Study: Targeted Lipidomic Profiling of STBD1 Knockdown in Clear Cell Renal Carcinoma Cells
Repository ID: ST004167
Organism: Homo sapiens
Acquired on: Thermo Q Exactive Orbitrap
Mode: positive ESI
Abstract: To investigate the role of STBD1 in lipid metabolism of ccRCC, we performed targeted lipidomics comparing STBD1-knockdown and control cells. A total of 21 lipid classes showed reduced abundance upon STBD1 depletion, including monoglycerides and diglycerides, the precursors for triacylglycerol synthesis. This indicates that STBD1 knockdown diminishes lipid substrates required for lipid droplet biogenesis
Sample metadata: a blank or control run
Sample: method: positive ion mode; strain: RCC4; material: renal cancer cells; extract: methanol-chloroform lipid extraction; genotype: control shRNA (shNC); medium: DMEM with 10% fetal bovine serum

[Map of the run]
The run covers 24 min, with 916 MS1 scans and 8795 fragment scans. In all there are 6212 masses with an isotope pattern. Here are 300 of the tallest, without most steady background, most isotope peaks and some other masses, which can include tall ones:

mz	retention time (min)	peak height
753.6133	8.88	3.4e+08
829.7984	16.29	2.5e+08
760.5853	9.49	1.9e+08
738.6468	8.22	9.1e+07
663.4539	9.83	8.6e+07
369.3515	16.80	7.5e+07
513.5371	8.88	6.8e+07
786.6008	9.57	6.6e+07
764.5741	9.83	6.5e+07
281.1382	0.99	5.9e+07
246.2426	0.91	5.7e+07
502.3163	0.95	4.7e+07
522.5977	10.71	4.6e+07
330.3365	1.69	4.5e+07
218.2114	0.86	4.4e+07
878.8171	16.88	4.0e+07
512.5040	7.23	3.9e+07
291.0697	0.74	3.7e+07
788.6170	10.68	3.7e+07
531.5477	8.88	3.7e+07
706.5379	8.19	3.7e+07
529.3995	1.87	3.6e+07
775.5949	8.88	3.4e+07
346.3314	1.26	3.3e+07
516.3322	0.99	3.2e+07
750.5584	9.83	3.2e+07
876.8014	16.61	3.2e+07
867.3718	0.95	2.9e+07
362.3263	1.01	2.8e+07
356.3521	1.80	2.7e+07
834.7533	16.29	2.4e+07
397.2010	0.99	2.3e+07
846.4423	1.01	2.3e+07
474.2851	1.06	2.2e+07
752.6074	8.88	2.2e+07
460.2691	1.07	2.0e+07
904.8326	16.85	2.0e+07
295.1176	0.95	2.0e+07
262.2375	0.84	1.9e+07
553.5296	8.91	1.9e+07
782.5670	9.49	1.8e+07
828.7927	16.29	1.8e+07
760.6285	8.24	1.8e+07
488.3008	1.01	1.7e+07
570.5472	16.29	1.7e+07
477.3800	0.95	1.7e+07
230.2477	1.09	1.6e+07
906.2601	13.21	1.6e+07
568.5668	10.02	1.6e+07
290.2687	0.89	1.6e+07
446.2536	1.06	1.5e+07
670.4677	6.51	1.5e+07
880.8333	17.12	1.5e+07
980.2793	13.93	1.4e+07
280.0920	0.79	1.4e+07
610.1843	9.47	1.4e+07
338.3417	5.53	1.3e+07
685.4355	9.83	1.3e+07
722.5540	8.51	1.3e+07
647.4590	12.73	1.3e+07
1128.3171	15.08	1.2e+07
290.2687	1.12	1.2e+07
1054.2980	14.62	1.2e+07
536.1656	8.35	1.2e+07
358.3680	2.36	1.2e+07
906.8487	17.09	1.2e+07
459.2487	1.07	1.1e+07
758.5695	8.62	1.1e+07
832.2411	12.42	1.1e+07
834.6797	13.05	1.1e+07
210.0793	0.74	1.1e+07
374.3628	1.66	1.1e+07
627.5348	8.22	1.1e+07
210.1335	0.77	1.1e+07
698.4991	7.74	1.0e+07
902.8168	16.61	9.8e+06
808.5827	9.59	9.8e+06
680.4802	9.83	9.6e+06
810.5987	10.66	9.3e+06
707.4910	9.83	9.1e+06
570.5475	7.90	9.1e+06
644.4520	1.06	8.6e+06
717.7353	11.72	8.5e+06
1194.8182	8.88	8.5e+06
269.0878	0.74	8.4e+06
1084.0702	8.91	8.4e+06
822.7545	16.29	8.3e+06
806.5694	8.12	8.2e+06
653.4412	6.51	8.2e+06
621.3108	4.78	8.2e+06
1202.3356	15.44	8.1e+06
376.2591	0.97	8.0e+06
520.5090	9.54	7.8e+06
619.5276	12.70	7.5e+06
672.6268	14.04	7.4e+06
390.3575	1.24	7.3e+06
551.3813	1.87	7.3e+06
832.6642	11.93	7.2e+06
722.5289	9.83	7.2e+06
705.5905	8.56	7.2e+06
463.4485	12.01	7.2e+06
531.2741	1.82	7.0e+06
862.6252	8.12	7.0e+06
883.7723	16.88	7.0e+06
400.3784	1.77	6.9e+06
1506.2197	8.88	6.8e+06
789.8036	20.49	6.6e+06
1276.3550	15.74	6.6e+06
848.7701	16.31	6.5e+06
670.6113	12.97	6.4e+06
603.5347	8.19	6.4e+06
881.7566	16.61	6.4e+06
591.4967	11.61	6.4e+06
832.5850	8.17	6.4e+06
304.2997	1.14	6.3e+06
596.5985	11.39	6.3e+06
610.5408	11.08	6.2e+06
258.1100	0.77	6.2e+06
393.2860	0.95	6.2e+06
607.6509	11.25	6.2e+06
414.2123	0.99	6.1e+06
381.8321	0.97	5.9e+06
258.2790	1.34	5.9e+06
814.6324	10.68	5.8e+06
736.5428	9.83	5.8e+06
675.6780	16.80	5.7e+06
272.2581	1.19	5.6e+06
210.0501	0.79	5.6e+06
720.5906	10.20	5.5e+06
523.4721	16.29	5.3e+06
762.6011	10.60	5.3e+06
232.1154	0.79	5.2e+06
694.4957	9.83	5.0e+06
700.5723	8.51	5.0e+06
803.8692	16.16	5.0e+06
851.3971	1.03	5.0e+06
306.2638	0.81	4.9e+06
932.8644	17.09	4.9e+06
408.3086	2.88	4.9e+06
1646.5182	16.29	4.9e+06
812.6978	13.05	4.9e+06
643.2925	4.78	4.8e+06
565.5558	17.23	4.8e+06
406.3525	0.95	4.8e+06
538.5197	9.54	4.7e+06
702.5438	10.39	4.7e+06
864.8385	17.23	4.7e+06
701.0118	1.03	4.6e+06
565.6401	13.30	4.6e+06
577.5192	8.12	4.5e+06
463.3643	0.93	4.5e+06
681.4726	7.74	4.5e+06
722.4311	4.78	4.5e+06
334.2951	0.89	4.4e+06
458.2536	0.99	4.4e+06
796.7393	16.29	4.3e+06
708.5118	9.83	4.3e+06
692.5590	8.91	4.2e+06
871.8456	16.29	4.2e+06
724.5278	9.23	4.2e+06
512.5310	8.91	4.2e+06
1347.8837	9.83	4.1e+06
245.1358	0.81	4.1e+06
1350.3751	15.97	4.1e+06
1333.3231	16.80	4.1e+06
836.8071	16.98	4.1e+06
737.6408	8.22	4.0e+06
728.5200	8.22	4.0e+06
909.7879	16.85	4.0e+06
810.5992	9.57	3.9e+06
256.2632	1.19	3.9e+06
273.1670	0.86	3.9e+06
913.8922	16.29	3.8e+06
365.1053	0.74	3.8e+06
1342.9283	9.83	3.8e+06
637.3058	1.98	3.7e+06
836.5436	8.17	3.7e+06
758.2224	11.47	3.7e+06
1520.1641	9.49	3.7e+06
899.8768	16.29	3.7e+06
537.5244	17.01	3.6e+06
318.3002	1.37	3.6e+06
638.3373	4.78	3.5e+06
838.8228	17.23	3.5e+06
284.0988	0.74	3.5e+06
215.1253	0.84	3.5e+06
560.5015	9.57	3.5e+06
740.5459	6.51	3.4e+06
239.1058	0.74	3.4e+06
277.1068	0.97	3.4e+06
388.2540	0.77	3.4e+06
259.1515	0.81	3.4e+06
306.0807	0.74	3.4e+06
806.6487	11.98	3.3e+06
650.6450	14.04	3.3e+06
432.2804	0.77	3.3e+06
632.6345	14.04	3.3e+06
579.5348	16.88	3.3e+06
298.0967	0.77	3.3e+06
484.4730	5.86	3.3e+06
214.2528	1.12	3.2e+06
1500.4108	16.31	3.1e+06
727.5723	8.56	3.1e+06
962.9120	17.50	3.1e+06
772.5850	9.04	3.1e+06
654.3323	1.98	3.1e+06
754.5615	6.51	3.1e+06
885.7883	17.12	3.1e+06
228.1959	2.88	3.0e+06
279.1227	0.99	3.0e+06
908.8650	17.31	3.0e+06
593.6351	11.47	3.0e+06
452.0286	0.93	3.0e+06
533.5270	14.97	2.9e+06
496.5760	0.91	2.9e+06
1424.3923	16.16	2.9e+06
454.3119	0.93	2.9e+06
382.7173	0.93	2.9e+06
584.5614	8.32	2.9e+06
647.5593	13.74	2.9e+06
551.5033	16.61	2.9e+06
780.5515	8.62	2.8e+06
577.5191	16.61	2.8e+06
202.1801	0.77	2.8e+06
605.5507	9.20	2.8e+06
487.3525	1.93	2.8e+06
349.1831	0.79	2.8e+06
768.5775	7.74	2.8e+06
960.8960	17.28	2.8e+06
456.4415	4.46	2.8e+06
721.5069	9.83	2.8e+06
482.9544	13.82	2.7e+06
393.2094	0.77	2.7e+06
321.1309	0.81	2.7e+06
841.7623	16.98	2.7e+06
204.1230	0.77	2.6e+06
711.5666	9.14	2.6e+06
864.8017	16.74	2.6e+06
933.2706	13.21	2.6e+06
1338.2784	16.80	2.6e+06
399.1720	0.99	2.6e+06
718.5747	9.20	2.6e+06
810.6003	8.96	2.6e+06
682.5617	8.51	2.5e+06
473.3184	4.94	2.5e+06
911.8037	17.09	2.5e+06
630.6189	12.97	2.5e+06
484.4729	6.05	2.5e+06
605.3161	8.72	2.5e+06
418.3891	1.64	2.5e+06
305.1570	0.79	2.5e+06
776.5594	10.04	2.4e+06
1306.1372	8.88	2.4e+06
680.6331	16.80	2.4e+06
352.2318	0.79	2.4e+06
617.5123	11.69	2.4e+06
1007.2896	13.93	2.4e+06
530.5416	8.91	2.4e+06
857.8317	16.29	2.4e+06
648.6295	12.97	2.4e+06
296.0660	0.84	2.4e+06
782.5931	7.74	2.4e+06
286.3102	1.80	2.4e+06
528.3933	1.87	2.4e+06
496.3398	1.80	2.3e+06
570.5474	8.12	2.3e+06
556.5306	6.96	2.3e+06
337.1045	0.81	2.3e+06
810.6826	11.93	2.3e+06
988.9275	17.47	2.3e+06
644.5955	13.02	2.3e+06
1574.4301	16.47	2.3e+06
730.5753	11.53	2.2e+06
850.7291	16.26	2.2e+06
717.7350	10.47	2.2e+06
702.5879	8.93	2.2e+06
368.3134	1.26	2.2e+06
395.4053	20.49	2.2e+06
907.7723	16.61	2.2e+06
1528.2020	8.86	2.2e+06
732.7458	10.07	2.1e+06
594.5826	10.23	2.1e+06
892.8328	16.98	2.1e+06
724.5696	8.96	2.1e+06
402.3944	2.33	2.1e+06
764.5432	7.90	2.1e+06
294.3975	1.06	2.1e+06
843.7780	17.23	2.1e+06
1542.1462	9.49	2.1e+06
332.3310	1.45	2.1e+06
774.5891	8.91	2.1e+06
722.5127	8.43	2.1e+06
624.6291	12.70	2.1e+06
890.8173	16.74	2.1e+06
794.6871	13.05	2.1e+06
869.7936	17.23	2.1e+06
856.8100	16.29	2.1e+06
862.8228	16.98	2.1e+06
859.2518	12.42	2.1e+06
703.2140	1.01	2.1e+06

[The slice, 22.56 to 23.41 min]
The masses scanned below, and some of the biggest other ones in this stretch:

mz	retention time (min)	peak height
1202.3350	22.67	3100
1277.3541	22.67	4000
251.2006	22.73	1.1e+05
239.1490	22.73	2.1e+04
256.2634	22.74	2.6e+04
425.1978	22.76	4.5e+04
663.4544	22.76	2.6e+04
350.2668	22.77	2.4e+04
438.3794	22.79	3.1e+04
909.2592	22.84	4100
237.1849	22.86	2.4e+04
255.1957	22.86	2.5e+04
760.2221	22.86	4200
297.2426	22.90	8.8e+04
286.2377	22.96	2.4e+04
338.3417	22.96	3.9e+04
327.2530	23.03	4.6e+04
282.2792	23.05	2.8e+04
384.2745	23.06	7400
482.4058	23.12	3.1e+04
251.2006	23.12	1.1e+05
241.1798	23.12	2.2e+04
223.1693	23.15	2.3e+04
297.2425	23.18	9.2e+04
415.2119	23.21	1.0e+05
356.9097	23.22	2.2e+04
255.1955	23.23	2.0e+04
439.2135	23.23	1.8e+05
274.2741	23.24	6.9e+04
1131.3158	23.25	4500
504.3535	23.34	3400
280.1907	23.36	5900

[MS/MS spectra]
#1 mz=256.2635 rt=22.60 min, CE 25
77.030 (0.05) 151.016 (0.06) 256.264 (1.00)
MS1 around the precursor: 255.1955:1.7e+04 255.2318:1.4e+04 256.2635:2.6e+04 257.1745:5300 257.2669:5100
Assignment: Tentative composition C16H34NO+. This ion alone may not settle the call.

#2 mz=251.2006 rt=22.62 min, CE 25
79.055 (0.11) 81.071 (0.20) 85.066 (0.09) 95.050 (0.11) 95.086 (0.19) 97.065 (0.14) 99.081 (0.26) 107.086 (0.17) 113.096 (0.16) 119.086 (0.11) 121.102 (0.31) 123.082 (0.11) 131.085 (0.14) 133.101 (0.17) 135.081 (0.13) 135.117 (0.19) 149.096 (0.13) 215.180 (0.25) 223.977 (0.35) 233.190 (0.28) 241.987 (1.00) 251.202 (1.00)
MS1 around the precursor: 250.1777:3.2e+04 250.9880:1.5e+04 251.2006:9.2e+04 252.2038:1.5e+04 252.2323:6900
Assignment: Losses from the precursor: H2O to 233.190, 2 H2O to 215.180. Fragment formulas: 121.102 C9H13+, 99.081 C6H11O+. Composition C16H27O2+; not identified further.

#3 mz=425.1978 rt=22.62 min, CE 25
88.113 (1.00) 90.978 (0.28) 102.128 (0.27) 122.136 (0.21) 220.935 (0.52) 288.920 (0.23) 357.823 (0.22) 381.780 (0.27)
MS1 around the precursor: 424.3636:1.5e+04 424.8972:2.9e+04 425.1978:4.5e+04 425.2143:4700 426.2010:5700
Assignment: By mass alone: 102.128 C6H16N+, 88.113 C5H14N+. No formula scored well. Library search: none.

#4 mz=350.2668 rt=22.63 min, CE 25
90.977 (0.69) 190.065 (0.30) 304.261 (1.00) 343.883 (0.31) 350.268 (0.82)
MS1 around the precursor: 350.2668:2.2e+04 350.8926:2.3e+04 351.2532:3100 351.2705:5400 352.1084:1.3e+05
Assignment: Composition C19H37NNaO3+; not identified further. A better scan would help confirm this.

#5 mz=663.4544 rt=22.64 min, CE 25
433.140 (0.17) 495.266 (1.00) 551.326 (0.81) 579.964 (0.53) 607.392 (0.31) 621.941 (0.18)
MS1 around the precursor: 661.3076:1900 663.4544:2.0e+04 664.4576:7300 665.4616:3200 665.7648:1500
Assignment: Composition C42H64O4P+; not identified further. A better scan would help confirm this.

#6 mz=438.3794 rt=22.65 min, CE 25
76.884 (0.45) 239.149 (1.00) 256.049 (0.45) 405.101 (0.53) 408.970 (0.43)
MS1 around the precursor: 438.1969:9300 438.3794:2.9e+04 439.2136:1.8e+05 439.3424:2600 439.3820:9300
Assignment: Composition C23H52NO6+; not identified further. A better scan would help confirm this.

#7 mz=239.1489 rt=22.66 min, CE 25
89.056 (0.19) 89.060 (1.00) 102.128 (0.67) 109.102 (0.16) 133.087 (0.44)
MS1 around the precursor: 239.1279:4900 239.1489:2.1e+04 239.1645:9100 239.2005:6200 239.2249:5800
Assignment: Assigned ions: 133.087 C6H13O3+, 89.060 C4H9O2+. [M+H]+ of C10H22O6; best candidate, uncertain: pentaethylene glycol, OCCOCCOCCOCCOCCO. The spectrum may be mixed.
Ranked candidates for C10H22O6 [M+H]+: pentaethylene glycol, OCCOCCOCCOCCOCCO (0.58); none of these (0.42)

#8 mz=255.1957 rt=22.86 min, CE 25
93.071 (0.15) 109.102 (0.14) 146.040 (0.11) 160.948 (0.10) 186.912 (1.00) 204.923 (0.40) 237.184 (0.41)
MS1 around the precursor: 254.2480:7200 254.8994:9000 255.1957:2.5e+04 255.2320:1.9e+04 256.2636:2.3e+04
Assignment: Tentative composition C15H27O3+. A better scan would help confirm this. Some main peaks are unassigned, so the spectrum may be mixed. The spectrum may be mixed.

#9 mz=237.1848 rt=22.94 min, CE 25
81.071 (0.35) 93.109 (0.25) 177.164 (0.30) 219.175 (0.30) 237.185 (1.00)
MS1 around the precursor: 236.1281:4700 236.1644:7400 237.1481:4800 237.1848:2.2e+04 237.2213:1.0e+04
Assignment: Peaks explained: 219.175 C15H23O+, 177.164 C13H21+, 81.071 C6H9+. Composition C15H25O2+; not identified further.
Ranked candidates: Cyperolone, C=C(C)C1CCC2(C)CCC(O)C2(C(C)=O)C1 as [M+H]+ (0.06); CC(=O)C1C(O)CC2(C)CCC(C(C)C)C(O)C12 as [M+H-H2O]+ (0.05); CC1(C)CCCC2(C)C(CC(=O)O)CC=CC12 as [M+H]+ (0.04); none of these (0.85)

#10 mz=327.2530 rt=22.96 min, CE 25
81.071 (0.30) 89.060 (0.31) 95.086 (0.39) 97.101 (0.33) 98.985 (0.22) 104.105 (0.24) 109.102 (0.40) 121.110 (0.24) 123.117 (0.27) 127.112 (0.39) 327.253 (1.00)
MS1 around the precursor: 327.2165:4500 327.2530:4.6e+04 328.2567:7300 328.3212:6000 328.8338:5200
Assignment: Assigned product ions: 127.112 C8H15O+, 123.117 C9H15+, 109.102 C8H13+, 97.101 C7H13+, 95.086 C7H11+, 81.071 C6H9+. Composition C19H35O4+; not identified further.

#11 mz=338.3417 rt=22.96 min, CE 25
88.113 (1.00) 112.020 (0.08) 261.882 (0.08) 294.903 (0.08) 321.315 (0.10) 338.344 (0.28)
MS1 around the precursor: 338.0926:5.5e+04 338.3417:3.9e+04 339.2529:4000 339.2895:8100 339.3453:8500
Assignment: Composition C22H44NO+; not identified further.
Ranked candidates for C22H43NO [M+H]+: N-pentylheptadec-9-enamide, CCCCCCCC=CCCCCCCCC(=O)NCCCCC (0.24); none of these (0.76)

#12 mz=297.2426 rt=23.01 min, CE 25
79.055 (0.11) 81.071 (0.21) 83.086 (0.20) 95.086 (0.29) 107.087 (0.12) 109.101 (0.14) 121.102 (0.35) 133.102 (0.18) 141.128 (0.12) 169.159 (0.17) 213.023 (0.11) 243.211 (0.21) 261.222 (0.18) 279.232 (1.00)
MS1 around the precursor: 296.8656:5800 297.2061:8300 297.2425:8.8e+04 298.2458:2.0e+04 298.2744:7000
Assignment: Peaks explained: 279.232 C18H31O2+, 121.102 C9H13+. Composition C18H33O3+; not identified further.

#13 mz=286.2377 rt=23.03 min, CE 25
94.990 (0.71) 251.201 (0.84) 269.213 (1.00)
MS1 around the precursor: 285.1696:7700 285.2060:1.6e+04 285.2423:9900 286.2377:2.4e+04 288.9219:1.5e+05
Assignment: Fragments: 269.213 C16H29O3+, 251.201 C16H27O2+. Composition C16H32NO3+; not identified further.

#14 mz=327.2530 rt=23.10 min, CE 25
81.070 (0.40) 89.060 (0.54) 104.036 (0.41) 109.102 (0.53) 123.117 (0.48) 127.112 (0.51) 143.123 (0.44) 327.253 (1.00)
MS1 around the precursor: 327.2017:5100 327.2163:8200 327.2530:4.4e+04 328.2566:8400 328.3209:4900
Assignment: Assigned product ions: 127.112 C8H15O+, 123.117 C9H15+, 109.102 C8H13+, 81.070 C6H9+. Composition C19H35O4+; not identified further.

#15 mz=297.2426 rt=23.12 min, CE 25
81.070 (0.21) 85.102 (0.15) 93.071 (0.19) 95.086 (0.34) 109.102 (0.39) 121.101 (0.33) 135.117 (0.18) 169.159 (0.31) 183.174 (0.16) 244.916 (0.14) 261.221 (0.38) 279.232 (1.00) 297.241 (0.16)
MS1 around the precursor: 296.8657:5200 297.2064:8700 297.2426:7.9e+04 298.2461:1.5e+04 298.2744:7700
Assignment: Fragment formulas: 279.232 C18H31O2+, 121.101 C9H13+, 109.102 C8H13+, 95.086 C7H11+. Composition C18H33O3+; not identified further.

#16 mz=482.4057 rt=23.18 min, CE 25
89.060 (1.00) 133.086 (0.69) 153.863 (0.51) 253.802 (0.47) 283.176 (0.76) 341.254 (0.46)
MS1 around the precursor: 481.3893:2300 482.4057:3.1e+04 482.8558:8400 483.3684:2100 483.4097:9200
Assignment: Likely formula C25H52O7 ([M+NH4]+, ion C25H56NO7+). Likely class: Organooxygen compounds.

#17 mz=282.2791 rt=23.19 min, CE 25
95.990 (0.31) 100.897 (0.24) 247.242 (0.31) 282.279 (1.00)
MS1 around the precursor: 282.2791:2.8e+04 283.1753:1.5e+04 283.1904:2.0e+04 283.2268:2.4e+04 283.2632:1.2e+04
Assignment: Losses from the precursor: H2O + NH3 to 247.242. Tentative composition C18H36NO+.

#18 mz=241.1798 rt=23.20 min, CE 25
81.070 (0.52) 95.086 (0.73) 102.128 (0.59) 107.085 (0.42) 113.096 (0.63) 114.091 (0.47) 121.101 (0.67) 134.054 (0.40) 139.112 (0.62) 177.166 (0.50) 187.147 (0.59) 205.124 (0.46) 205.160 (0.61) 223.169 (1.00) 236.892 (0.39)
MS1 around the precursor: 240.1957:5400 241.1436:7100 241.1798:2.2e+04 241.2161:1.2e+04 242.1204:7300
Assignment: Losses from the precursor: H2O to 223.169, 2 H2O to 205.160. Assigned product ions: 205.160 C14H21O+, 139.112 C9H15O+, 121.101 C9H13+, 113.096 C7H13O+, 95.086 C7H11+, 81.070 C6H9+. Composition C14H25O3+; not identified further. The spectrum may be mixed.

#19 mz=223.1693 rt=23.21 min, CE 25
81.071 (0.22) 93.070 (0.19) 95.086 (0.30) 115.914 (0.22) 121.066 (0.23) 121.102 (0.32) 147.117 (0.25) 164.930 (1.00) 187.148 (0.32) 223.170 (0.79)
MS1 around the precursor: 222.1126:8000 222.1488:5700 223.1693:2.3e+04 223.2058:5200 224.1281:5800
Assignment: Losses from the precursor: 2 H2O to 187.148. Fragments: 187.148 C14H19+, 147.117 C11H15+, 121.102 C9H13+, 95.086 C7H11+. Composition C14H23O2+; not identified further.

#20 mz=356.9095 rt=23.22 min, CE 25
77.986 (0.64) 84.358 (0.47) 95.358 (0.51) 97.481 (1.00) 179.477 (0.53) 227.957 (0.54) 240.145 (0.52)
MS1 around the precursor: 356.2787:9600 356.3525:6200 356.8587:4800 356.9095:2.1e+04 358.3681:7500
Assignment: Likely inorganic or metal-containing ion. A better scan would help confirm this.

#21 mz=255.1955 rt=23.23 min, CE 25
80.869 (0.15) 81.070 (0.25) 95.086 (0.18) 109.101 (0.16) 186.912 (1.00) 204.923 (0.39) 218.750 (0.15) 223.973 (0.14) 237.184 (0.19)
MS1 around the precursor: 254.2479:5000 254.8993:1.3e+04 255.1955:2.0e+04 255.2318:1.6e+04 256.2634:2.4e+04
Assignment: Tentative composition C15H27O3+. This ion alone may not settle the call. Some main peaks are unassigned, so the spectrum may be mixed. The spectrum may be mixed.

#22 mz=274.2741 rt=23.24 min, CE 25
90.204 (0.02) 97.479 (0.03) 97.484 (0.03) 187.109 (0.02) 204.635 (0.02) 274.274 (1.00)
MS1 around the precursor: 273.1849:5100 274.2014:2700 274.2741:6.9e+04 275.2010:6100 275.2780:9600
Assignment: Composition C16H36NO2+; not identified further. A better scan would help confirm this.

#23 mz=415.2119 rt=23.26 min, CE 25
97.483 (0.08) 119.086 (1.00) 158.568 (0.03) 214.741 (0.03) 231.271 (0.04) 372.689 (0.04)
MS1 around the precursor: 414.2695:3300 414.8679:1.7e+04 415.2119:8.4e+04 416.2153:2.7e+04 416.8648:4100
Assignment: Tentative composition C24H31O6+.
Ranked candidates for C24H30O6 [M+H]+: Dimethyldibenzylidene sorbitol, Cc1ccc(C2OC3COC(c4ccc(C)c(C)c4)OC3C(C(O)CO)O2)cc1C (0.28); CCc1ccc(C2OC3COC(c4ccc(CC)cc4)OC3C(C(O)CO)O2)cc1 (0.07); none of these (0.65)

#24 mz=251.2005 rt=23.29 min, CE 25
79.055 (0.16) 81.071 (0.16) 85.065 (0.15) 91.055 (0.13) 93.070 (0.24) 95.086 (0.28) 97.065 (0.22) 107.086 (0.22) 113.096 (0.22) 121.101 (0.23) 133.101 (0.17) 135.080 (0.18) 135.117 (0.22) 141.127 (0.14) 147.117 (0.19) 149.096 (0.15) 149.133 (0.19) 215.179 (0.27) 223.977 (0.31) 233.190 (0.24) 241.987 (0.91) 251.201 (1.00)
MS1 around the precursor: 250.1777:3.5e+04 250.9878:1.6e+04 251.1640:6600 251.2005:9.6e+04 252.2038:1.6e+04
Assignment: Losses from the precursor: H2O to 233.190, 2 H2O to 215.179. Fragment formulas: 135.117 C10H15+, 121.101 C9H13+, 113.096 C7H13O+, 107.086 C8H11+, 95.086 C7H11+, 93.070 C7H9+. Composition C16H27O2+; not identified further.

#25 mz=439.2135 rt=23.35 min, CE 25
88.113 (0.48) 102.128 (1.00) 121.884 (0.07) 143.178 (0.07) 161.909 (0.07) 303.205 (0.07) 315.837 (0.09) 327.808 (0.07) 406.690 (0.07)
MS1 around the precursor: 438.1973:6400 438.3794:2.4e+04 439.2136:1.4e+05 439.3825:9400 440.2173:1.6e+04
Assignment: By mass alone: 102.128 C6H16N+, 88.113 C5H14N+. Candidate ion formulas, none certain: C27H27N4O2+, score 0.08. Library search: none.

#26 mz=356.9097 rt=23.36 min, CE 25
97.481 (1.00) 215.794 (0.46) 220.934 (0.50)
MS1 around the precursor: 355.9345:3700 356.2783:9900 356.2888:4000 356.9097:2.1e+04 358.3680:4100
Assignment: Likely inorganic or metal-containing ion. A better scan would help confirm this.

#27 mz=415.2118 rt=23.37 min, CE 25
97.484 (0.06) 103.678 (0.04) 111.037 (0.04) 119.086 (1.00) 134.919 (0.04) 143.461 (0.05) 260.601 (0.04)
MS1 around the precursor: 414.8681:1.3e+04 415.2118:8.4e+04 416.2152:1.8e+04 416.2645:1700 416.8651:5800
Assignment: Tentative composition C24H31O6+.

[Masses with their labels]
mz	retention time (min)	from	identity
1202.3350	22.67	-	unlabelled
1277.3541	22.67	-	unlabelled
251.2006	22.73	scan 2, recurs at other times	C16H27O2+ (perhaps background, or a peak's tail)
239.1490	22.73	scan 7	tentatively pentaethylene glycol, C10H22O6 [M+H]+ (the spectrum may be mixed), usually a lab contaminant
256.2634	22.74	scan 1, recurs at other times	tentatively C16H34NO+ (perhaps background, or a peak's tail)
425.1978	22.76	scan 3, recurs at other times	unlabelled (perhaps background, or a peak's tail)
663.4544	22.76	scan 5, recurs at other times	probably C42H64O4P+ (perhaps background, or a peak's tail)
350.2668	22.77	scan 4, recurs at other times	probably C19H37NNaO3+ (perhaps background, or a peak's tail)
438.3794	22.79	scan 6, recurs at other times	probably C23H52NO6+ (perhaps background, or a peak's tail)
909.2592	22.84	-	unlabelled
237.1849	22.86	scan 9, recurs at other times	C15H25O2+ (perhaps background, or a peak's tail)
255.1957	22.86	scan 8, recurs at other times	tentatively C15H27O3+ (the spectrum may be mixed) (perhaps background, or a peak's tail)
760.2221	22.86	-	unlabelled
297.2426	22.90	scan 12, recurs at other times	C18H33O3+ (perhaps background, or a peak's tail)
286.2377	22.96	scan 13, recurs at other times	C16H32NO3+ (perhaps background, or a peak's tail)
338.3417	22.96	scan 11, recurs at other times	C22H44NO+ (perhaps background, or a peak's tail)
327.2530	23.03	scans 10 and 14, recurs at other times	C19H35O4+ (perhaps background, or a peak's tail)
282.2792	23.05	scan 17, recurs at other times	tentatively C18H36NO+ (perhaps background, or a peak's tail)
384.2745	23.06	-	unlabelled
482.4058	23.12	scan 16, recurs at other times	probably C25H52O7 [M+NH4]+ (perhaps background, or a peak's tail)
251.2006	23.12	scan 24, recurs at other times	C16H27O2+ (perhaps background, or a peak's tail)
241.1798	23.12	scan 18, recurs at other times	probably C14H25O3+ (the spectrum may be mixed) (perhaps background, or a peak's tail)
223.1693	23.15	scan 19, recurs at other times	C14H23O2+ (perhaps background, or a peak's tail)
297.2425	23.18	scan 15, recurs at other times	C18H33O3+ (perhaps background, or a peak's tail)
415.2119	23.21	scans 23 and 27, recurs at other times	tentatively C24H31O6+ (perhaps background, or a peak's tail)
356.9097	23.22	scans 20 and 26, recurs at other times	probably an inorganic or metal-containing ion (perhaps background, or a peak's tail)
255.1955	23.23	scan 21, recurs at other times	tentatively C15H27O3+ (the spectrum may be mixed) (perhaps background, or a peak's tail)
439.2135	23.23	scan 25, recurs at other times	unlabelled (perhaps background, or a peak's tail)
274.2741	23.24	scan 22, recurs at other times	probably C16H36NO2+ (perhaps background, or a peak's tail)
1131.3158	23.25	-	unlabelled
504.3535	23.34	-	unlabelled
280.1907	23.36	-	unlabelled